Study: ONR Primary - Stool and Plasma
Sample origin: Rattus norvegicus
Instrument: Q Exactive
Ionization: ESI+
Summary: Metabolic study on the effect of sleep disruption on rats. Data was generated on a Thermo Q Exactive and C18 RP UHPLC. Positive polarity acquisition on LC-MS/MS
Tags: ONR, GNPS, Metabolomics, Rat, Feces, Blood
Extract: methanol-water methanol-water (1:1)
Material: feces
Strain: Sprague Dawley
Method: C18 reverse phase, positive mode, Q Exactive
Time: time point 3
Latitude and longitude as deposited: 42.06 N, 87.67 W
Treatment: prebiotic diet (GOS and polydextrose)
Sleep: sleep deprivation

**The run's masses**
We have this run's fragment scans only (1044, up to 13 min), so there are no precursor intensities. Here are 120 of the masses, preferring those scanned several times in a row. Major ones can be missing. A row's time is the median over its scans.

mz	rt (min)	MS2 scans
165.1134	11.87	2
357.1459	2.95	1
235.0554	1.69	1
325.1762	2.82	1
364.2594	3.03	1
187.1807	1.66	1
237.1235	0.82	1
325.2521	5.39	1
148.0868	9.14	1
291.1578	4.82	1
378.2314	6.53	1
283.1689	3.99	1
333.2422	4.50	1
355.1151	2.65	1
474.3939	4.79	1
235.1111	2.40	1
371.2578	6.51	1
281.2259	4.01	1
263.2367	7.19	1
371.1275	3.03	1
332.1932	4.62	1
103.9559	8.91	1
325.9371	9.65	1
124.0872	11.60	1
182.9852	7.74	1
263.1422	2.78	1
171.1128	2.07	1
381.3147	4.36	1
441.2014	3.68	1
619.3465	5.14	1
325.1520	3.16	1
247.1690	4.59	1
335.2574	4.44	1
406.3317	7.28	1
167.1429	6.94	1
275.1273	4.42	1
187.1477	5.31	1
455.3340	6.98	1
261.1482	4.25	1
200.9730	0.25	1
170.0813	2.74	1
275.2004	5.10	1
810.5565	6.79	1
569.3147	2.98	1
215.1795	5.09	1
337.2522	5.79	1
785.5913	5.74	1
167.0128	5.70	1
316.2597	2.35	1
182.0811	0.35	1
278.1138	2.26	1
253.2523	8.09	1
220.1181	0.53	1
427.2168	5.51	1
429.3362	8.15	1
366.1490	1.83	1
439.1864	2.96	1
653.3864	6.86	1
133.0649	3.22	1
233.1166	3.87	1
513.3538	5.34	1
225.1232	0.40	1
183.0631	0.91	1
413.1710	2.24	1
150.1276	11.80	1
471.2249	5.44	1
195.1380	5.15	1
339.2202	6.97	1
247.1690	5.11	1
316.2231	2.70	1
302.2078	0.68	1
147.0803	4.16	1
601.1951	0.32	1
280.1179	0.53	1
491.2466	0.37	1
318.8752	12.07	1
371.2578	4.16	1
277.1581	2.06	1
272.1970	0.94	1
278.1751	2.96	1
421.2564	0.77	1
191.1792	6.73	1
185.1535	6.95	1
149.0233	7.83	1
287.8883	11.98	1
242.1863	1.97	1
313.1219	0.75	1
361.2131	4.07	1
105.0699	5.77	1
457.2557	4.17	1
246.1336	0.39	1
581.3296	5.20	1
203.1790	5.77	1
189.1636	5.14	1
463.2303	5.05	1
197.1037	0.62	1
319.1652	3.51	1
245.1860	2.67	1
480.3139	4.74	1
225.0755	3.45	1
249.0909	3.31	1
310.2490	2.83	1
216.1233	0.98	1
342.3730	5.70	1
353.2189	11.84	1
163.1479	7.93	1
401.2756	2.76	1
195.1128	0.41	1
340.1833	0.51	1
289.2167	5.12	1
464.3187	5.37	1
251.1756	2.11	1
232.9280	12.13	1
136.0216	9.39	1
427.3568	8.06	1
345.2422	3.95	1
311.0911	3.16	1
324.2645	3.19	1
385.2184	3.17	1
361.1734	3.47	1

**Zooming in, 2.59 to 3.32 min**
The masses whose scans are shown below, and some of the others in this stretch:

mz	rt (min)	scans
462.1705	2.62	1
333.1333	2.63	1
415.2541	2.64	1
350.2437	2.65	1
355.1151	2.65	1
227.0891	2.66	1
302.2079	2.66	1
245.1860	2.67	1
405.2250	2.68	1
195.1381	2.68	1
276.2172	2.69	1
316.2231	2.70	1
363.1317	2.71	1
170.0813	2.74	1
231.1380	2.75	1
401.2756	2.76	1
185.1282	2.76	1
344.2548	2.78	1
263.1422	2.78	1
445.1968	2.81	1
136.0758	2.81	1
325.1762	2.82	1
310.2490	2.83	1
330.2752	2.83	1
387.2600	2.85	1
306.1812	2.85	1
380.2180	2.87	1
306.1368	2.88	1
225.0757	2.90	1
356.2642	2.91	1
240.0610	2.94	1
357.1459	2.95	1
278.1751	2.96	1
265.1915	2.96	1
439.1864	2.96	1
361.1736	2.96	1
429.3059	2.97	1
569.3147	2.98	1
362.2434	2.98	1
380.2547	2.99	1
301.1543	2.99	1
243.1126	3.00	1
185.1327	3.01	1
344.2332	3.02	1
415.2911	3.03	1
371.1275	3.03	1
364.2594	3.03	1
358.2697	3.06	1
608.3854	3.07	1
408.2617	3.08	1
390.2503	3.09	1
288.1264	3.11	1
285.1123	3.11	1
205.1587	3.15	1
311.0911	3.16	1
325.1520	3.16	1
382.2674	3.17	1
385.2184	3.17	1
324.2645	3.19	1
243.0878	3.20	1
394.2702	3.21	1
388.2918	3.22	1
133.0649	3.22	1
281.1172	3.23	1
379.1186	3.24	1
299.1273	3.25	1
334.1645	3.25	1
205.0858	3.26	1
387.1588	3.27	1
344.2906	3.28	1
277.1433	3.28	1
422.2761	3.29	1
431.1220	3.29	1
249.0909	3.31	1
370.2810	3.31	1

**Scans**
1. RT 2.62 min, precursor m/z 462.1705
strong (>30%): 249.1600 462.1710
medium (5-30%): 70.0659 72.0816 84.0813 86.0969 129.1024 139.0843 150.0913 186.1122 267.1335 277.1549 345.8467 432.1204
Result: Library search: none. No confident formula. Fragments with one fitting formula: 150.0913 C9H12NO+, 129.1024 C6H13N2O+, 86.0969 C5H12N+, 84.0813 C5H10N+, 70.0659 C4H8N+.

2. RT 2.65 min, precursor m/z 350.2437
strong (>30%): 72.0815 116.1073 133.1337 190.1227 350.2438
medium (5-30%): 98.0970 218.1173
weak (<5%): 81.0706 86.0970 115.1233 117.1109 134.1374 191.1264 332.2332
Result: Ion C19H32N3O3+, likely [M+H]+ of C19H31N3O3; structure open. Class: Carboxylic acids and derivatives.
Fragment ions: 350.2438 C19H32N3O3+ precursor; 332.2332 C19H30N3O2+ loss of H2O; 218.1173 C13H16NO2+; 190.1227 C12H16NO+; 133.1337 C6H17N2O+; 116.1073 C6H14NO+; 115.1233 C6H15N2+; 98.0970 C6H12N+; 72.0815 C4H10N+

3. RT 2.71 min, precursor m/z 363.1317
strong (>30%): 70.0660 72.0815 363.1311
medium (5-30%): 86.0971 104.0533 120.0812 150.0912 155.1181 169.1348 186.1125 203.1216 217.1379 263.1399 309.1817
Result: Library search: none. No confident formula. Fragments with one fitting formula: 155.1181 C8H15N2O+, 120.0812 C8H10N+, 86.0971 C5H12N+, 72.0815 C4H10N+.

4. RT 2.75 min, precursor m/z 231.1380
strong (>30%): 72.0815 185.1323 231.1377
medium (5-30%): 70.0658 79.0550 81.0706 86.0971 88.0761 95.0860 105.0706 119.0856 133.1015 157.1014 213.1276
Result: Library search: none. No confident formula. Losses from the precursor: H2O to 213.1276, CH2O2 to 185.1323. Fragments with one fitting formula: 157.1014 C12H13+, 133.1015 C10H13+, 119.0856 C9H11+, 105.0706 C8H9+, 95.0860 C7H11+, 86.0971 C5H12N+, 81.0706 C6H9+, 79.0550 C6H7+, 72.0815 C4H10N+, 70.0658 C4H8N+.

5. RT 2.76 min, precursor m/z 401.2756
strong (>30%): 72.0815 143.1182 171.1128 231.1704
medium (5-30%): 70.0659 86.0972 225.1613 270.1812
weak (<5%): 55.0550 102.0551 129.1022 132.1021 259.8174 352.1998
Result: Ion C19H37N4O5+, likely [M+H]+ of C19H36N4O5; structure open.
Fragment ions: 270.1812 C13H24N3O3+; 231.1704 C11H23N2O3+; 171.1128 C8H15N2O2+; 143.1182 C7H15N2O+; 132.1021 C6H14NO2+; 129.1022 C6H13N2O+; 86.0972 C5H12N+; 72.0815 C4H10N+; 70.0659 C4H8N+; 55.0550 C4H7+
Chance of each structure for C19H36N4O5 [M+H]+: CC(C)CC(NC(=O)C(NC(=O)C(C)NC(=O)C(N)C(C)C)C(C)C)C(=O)O (in silico), p=14%; CCC(C)C(NC(=O)C(NC(=O)C(C)NC(=O)C(N)C(C)C)C(C)C)C(=O)O, p=11%; not listed, p=75%

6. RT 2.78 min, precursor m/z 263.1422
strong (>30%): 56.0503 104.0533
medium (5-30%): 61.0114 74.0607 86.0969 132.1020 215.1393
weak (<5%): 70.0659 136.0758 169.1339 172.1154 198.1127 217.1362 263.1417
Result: The ion is C11H23N2O3S+.
Fragment ions: 263.1417 C11H23N2O3S+ precursor; 215.1393 C10H19N2O3+ loss of CH4S; 132.1020 C6H14NO2+; 104.0533 C4H10NS+; 86.0969 C5H12N+; 74.0607 C3H8NO+; 61.0114 C2H5S+; 56.0503 C3H6N+

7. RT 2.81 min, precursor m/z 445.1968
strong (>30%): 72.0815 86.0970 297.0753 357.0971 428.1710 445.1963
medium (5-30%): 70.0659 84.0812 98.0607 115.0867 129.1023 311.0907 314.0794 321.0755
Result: Precursor ion composition C23H29N2O7+; no structure assigned.
Fragment ions: 445.1963 C23H29N2O7+ precursor; 428.1710 C23H26NO7+ loss of NH3; 357.0971 C19H17O7+ loss of C4H12N2; 314.0794 C17H14O6+•; 297.0753 C17H13O5+; 129.1023 C6H13N2O+; 115.0867 C5H11N2O+; 98.0607 C5H8NO+; 86.0970 C5H12N+; 84.0812 C5H10N+; 72.0815 C4H10N+; 70.0659 C4H8N+

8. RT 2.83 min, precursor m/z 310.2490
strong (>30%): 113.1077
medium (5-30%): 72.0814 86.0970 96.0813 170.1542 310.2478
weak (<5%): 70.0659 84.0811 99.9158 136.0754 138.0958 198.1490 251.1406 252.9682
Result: Ion formula probably C17H32N3O2+.
Fragment ions: 310.2478 C17H32N3O2+ precursor; 170.1542 C10H20NO+; 113.1077 C6H13N2+; 96.0813 C6H10N+; 86.0970 C5H12N+; 72.0814 C4H10N+

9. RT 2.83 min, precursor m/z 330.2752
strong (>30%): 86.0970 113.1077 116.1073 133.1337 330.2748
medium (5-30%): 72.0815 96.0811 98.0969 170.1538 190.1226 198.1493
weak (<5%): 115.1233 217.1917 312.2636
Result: Ion C17H36N3O3+, likely [M+H]+ of C17H35N3O3; structure open.
Fragment ions: 330.2748 C17H36N3O3+ precursor; 217.1917 C11H25N2O2+; 198.1493 C11H20NO2+; 170.1538 C10H20NO+; 133.1337 C6H17N2O+; 116.1073 C6H14NO+; 115.1233 C6H15N2+; 113.1077 C6H13N2+; 98.0969 C6H12N+; 96.0811 C6H10N+; 86.0970 C5H12N+; 72.0815 C4H10N+

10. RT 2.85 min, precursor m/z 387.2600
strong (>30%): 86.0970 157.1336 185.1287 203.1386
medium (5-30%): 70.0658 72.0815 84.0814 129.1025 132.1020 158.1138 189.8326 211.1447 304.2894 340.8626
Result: Ion C18H35N4O5+, likely [M+H]+ of C18H34N4O5; structure open.
Fragment ions: 211.1447 C11H19N2O2+; 203.1386 C9H19N2O3+; 185.1287 C9H17N2O2+; 157.1336 C8H17N2O+; 132.1020 C6H14NO2+; 129.1025 C6H13N2O+; 86.0970 C5H12N+; 84.0814 C5H10N+; 72.0815 C4H10N+; 70.0658 C4H8N+
Chance of each structure for C18H34N4O5 [M+H]+: CCC(C)C(N)C(=O)NC(C)C(=O)NC(C)C(=O)NC(C(=O)O)C(C)CC, p=5%; CC(C)CC(N)C(=O)NC(C)C(=O)NC(C)C(=O)NC(CC(C)C)C(=O)O (in silico), p=4%; CC(C)CC(NC(=O)C(C)NC(=O)C(CC(C)C)NC(=O)C(C)N)C(=O)O, p=4%; not listed, p=87%

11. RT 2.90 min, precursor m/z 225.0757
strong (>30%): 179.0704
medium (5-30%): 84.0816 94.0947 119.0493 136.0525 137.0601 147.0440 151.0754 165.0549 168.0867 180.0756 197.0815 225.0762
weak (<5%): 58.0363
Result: Ion C11H13O5+, likely [M+H]+ of C11H12O5; structure open.
Fragment ions: 225.0762 C11H13O5+ precursor; 197.0815 C10H13O4+ loss of CO; 179.0704 C10H11O3+ loss of CH2O2; 165.0549 C9H9O3+ loss of C2H4O2; 151.0754 C9H11O2+ loss of C2H2O3; 147.0440 C9H7O2+ loss of C2H6O3; 137.0601 C8H9O2+ loss of C3H4O3; 119.0493 C8H7O+

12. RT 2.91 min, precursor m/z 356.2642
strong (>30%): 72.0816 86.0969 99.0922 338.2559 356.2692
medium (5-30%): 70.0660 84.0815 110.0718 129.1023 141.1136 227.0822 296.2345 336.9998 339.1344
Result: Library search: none. Candidate ion formulas, none certain: C17H34N5O3+ 0.49. Fragments with one fitting formula: 141.1136 C6H13N4+, 129.1023 C6H13N2O+, 110.0718 C5H8N3+, 99.0922 C5H11N2+, 86.0969 C5H12N+, 84.0815 C5H10N+.

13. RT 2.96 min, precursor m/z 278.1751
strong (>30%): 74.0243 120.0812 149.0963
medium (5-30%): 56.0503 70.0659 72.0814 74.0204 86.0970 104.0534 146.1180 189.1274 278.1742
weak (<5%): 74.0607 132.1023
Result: The ion is C16H24NO3+.
Fragment ions: 278.1742 C16H24NO3+ precursor; 189.1274 C13H17O+ loss of C3H7NO2; 149.0963 C10H13O+; 146.1180 C7H16NO2+; 132.1023 C6H14NO2+; 120.0812 C8H10N+; 86.0970 C5H12N+; 74.0607 C3H8NO+; 74.0243 C2H4NO2+; 72.0814 C4H10N+; 70.0659 C4H8N+; 56.0503 C3H6N+

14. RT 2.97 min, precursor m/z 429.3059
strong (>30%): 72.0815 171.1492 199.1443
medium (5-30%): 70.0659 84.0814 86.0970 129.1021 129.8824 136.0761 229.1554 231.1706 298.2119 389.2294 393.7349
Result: Ion C21H41N4O5+, likely [M+H]+ of C21H40N4O5; structure open. This scan alone may not settle the call.
Fragment ions: 231.1706 C11H23N2O3+; 229.1554 C11H21N2O3+; 199.1443 C10H19N2O2+; 171.1492 C9H19N2O+; 136.0761 C8H10NO+; 129.1021 C6H13N2O+; 86.0970 C5H12N+; 84.0814 C5H10N+; 72.0815 C4H10N+; 70.0659 C4H8N+

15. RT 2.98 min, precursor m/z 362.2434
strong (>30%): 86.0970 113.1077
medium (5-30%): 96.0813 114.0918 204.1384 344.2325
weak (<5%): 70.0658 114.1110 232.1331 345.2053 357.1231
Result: Best formula C20H31N3O3 as [M+H]+; not identified further.
Fragment ions: 232.1331 C14H18NO2+; 204.1384 C13H18NO+; 114.0918 C6H12NO+; 113.1077 C6H13N2+; 96.0813 C6H10N+; 86.0970 C5H12N+

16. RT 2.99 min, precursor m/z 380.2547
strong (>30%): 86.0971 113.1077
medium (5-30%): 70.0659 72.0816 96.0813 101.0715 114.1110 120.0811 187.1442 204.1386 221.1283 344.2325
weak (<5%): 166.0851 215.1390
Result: Ion formula probably C20H34N3O4+.
Fragment ions: 221.1283 C12H17N2O2+; 215.1390 C10H19N2O3+; 204.1386 C13H18NO+; 187.1442 C9H19N2O2+; 120.0811 C8H10N+; 113.1077 C6H13N2+; 101.0715 C4H9N2O+; 96.0813 C6H10N+; 86.0971 C5H12N+; 72.0816 C4H10N+; 70.0659 C4H8N+

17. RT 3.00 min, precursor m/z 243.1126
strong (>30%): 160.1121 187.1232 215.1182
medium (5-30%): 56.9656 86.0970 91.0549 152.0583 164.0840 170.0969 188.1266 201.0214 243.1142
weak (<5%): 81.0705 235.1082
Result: The ion is C14H15N2O2+.
Fragment ions: 243.1142 C14H15N2O2+ precursor; 215.1182 C13H15N2O+ loss of CO; 187.1232 C12H15N2+ loss of C2O2; 170.0969 C12H12N+ loss of C2H3NO2; 160.1121 C11H14N+ loss of C3HNO2; 91.0549 C7H7+; 81.0705 C6H9+

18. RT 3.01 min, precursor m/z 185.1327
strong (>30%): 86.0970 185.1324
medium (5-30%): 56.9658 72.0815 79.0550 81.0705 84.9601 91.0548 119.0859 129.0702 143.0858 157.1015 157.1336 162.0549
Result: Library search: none. No confident formula. Losses from the precursor: C2H4 to 157.1015, C3H6 to 143.0858. Fragments with one fitting formula: 157.1015 C12H13+, 143.0858 C11H11+, 129.0702 C10H9+, 119.0859 C9H11+, 91.0548 C7H7+, 81.0705 C6H9+, 79.0550 C6H7+.

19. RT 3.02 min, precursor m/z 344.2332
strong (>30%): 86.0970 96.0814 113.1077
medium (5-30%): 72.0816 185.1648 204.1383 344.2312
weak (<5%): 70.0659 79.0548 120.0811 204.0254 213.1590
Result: Appears at about the same time as scan 15, and the two masses fit one molecule, C20H31N3O3, as [M+H]+ there and [M+H-H2O]+ here. So this ion is probably C20H30N3O2+.
Fragment ions: 344.2312 C20H30N3O2+ precursor; 204.1383 C13H18NO+; 185.1648 C10H21N2O+; 113.1077 C6H13N2+; 96.0814 C6H10N+; 86.0970 C5H12N+; 72.0816 C4H10N+

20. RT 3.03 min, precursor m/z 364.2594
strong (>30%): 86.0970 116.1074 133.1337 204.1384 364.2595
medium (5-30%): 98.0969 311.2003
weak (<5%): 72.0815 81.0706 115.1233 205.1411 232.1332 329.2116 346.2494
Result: Ion C20H34N3O3+, likely [M+H]+ of C20H33N3O3; structure open.
Fragment ions: 364.2595 C20H34N3O3+ precursor; 232.1332 C14H18NO2+; 204.1384 C13H18NO+; 133.1337 C6H17N2O+; 116.1074 C6H14NO+; 115.1233 C6H15N2+; 98.0969 C6H12N+; 86.0970 C5H12N+; 72.0815 C4H10N+

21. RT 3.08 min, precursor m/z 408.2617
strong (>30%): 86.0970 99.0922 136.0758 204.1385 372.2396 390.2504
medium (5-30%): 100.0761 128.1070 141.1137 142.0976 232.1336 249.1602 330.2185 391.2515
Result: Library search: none. Candidate ion formulas, none certain: C20H34N5O4+ 0.36. Fragments with one fitting formula: 142.0976 C6H12N3O+, 141.1137 C6H13N4+, 136.0758 C8H10NO+, 128.1070 C7H14NO+, 100.0761 C5H10NO+, 99.0922 C5H11N2+, 86.0970 C5H12N+.

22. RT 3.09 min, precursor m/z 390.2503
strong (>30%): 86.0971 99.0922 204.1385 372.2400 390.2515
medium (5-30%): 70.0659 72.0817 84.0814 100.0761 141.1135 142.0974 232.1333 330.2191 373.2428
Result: Ion C20H32N5O3+, likely [M+H]+ of C20H31N5O3; structure open.
Fragment ions: 390.2515 C20H32N5O3+ precursor; 372.2400 C20H30N5O2+ loss of H2O; 330.2191 C19H28N3O2+ loss of CH4N2O; 232.1333 C14H18NO2+; 204.1385 C13H18NO+; 142.0974 C6H12N3O+; 141.1135 C6H13N4+; 100.0761 C5H10NO+; 99.0922 C5H11N2+; 86.0971 C5H12N+; 84.0814 C5H10N+; 72.0817 C4H10N+; 70.0659 C4H8N+
Chance of each structure for C20H31N5O3 [M+H]+: Bacithrocin A 1, CC(C)CC(=O)NC(Cc1ccccc1)C(=O)NC(C=O)CCCNC(=N)N, p=20%; CC(C)CC(NC(=O)Cc1ccccc1)C(=O)NC(C=O)CCCN=C(N)N, p=13%; not listed, p=67%

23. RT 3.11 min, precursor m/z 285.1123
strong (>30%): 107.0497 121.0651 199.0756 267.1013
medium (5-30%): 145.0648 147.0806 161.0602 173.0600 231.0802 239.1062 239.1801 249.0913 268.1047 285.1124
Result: Ion C17H17O4+, likely [M+H]+ of C17H16O4; structure open.
Fragment ions: 285.1124 C17H17O4+ precursor; 267.1013 C17H15O3+ loss of H2O; 249.0913 C17H13O2+ loss of 2 H2O; 239.1062 C16H15O2+ loss of CH2O2; 231.0802 C17H11O+ loss of 3 H2O; 199.0756 C13H11O2+ loss of C4H6O2; 173.0600 C11H9O2+; 161.0602 C10H9O2+; 147.0806 C10H11O+; 145.0648 C10H9O+; 121.0651 C8H9O+; 107.0497 C7H7O+

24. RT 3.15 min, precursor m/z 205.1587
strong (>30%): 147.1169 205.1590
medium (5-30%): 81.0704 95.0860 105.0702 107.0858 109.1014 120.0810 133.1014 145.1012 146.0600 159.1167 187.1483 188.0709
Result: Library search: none. Candidate ion formulas, none certain: C14H21O+ 0.95. Under C14H21O+: peaks explained: 187.1483 C14H19+, 159.1167 C12H15+, 147.1169 C11H15+, 145.1012 C11H13+, 133.1014 C10H13+, 109.1014 C8H13+, 107.0858 C8H11+, 105.0702 C8H9+, 95.0860 C7H11+, 81.0704 C6H9+. Losses from the precursor: H2O to 187.1483, C2H6O to 159.1167.

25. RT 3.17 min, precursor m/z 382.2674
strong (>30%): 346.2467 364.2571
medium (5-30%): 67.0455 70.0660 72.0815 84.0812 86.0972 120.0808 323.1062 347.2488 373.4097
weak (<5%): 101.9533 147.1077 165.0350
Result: Ion formula probably C18H37N3NaO4+.
Fragment ions: 364.2571 C18H35N3NaO3+ loss of H2O; 120.0808 C8H10N+; 86.0972 C5H12N+; 84.0812 C5H10N+; 72.0815 C4H10N+; 70.0660 C4H8N+

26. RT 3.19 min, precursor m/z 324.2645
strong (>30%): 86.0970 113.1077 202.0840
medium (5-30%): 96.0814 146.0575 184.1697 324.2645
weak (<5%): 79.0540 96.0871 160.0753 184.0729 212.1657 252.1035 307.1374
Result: Ion formula probably C18H34N3O2+.
Fragment ions: 324.2645 C18H34N3O2+ precursor; 184.1697 C11H22NO+; 113.1077 C6H13N2+; 96.0814 C6H10N+; 86.0970 C5H12N+

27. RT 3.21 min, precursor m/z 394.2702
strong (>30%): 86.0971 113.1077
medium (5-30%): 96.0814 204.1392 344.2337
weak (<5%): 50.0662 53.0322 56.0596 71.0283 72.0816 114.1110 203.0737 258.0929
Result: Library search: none. Candidate ion formulas, none certain: C21H36N3O4+ 0.82. Top candidate: [M+H]+ of C21H35N3O4. Under C21H36N3O4+: assigned ions: 344.2337 C20H30N3O2+, 204.1392 C13H18NO+, 113.1077 C6H13N2+, 96.0814 C6H10N+, 86.0971 C5H12N+.

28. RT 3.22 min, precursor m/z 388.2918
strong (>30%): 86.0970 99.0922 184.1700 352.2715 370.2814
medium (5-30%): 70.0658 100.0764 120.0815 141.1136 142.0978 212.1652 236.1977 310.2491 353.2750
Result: Ion C18H38N5O4+; neutral C18H37N5O4, RDBE 3; structure open.
Fragment ions: 370.2814 C18H36N5O3+ loss of H2O; 352.2715 C18H34N5O2+ loss of 2 H2O; 310.2491 C17H32N3O2+ loss of CH6N2O2; 236.1977 C10H26N3O3+; 212.1652 C12H22NO2+; 184.1700 C11H22NO+; 142.0978 C6H12N3O+; 141.1136 C6H13N4+; 120.0815 C8H10N+; 100.0764 C5H10NO+; 99.0922 C5H11N2+; 86.0970 C5H12N+; 70.0658 C4H8N+

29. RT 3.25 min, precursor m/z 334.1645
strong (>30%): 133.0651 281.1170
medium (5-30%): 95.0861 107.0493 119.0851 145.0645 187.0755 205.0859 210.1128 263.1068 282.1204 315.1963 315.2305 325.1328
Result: Ion C18H24NO5+, likely [M+NH4]+ of C18H20O5; structure open.
Fragment ions: 281.1170 C18H17O3+ loss of 2 H2O + NH3; 263.1068 C18H15O2+; 210.1128 C11H16NO3+; 205.0859 C12H13O3+; 187.0755 C12H11O2+; 145.0645 C10H9O+; 133.0651 C9H9O+; 119.0851 C9H11+; 107.0493 C7H7O+; 95.0861 C7H11+

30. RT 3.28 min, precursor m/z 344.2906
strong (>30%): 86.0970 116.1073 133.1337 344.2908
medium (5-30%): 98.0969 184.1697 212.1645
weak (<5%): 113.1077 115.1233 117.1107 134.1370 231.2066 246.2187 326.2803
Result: Ion C18H38N3O3+, likely [M+H]+ of C18H37N3O3; structure open.
Fragment ions: 344.2908 C18H38N3O3+ precursor; 326.2803 C18H36N3O2+ loss of H2O; 212.1645 C12H22NO2+; 184.1697 C11H22NO+; 133.1337 C6H17N2O+; 116.1073 C6H14NO+; 115.1233 C6H15N2+; 113.1077 C6H13N2+; 98.0969 C6H12N+; 86.0970 C5H12N+

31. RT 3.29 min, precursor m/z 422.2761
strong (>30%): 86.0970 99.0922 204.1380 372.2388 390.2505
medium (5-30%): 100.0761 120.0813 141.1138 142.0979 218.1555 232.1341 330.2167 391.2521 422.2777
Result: Ion formula probably C21H36N5O4+. Class: Carboxylic acids and derivatives.
Fragment ions: 422.2777 C21H36N5O4+ precursor; 390.2505 C20H32N5O3+ loss of CH4O; 372.2388 C20H30N5O2+; 232.1341 C14H18NO2+; 204.1380 C13H18NO+; 142.0979 C6H12N3O+; 141.1138 C6H13N4+; 120.0813 C8H10N+; 100.0761 C5H10NO+; 99.0922 C5H11N2+; 86.0970 C5H12N+

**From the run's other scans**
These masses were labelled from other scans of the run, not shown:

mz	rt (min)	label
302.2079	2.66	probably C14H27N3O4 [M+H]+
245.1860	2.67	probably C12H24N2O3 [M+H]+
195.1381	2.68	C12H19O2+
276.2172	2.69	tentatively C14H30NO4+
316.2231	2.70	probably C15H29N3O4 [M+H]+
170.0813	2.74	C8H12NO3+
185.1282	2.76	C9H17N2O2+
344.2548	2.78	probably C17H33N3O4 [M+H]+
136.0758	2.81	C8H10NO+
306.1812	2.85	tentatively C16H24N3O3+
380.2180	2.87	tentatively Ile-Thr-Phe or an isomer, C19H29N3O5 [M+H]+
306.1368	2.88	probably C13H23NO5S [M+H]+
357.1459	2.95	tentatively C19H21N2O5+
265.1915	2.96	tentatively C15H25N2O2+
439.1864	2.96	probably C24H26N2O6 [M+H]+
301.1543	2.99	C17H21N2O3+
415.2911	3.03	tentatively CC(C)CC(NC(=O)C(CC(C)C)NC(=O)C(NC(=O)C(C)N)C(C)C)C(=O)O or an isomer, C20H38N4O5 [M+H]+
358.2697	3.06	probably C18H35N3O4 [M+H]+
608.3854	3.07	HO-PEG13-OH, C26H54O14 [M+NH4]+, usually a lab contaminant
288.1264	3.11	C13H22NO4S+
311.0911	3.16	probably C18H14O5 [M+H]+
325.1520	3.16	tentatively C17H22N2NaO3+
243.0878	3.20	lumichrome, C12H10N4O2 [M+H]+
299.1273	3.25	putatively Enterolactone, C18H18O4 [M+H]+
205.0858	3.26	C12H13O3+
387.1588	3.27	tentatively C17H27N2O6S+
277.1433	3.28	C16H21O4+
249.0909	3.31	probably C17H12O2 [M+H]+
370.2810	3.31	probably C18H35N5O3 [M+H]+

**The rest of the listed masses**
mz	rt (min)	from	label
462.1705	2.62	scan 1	unlabelled
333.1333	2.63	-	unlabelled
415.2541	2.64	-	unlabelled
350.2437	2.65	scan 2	probably C19H31N3O3 [M+H]+
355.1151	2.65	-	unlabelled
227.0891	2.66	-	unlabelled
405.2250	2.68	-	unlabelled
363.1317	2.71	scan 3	unlabelled
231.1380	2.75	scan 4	unlabelled
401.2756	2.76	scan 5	probably C19H36N4O5 [M+H]+
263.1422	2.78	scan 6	C11H23N2O3S+
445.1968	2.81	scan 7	C23H29N2O7+
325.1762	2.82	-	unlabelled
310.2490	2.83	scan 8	tentatively C17H32N3O2+
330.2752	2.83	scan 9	probably C17H35N3O3 [M+H]+
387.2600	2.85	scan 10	probably C18H34N4O5 [M+H]+
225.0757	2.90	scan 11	probably C11H12O5 [M+H]+
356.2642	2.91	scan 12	unlabelled
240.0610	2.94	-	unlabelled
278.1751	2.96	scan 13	C16H24NO3+
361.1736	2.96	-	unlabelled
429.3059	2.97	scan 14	probably C21H40N4O5 [M+H]+
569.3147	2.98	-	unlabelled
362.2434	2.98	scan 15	probably C20H31N3O3 [M+H]+
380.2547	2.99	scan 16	tentatively C20H34N3O4+
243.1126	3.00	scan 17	C14H15N2O2+
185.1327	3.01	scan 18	unlabelled
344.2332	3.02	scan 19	tentatively C20H30N3O2+
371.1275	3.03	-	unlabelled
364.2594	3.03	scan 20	probably C20H33N3O3 [M+H]+
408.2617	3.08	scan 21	unlabelled
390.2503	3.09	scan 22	probably C20H31N5O3 [M+H]+
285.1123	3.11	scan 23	probably C17H16O4 [M+H]+
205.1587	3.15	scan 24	unlabelled
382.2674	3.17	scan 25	tentatively C18H37N3NaO4+
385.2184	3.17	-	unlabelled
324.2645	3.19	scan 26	tentatively C18H34N3O2+
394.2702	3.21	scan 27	unlabelled
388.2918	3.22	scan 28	C18H38N5O4+
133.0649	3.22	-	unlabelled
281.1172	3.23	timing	probably [M+H-H2O]+ of the molecule that gives 299.1273 (putatively Enterolactone)
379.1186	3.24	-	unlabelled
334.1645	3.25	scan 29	probably C18H20O5 [M+NH4]+
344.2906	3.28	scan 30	probably C18H37N3O3 [M+H]+
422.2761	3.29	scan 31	tentatively C21H36N5O4+
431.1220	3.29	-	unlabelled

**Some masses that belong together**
- At 3.25 min, 2 masses probably come from one molecule, putatively Enterolactone (C18H18O4): 299.1273 [M+H]+ and 281.1172 [M+H-H2O]+.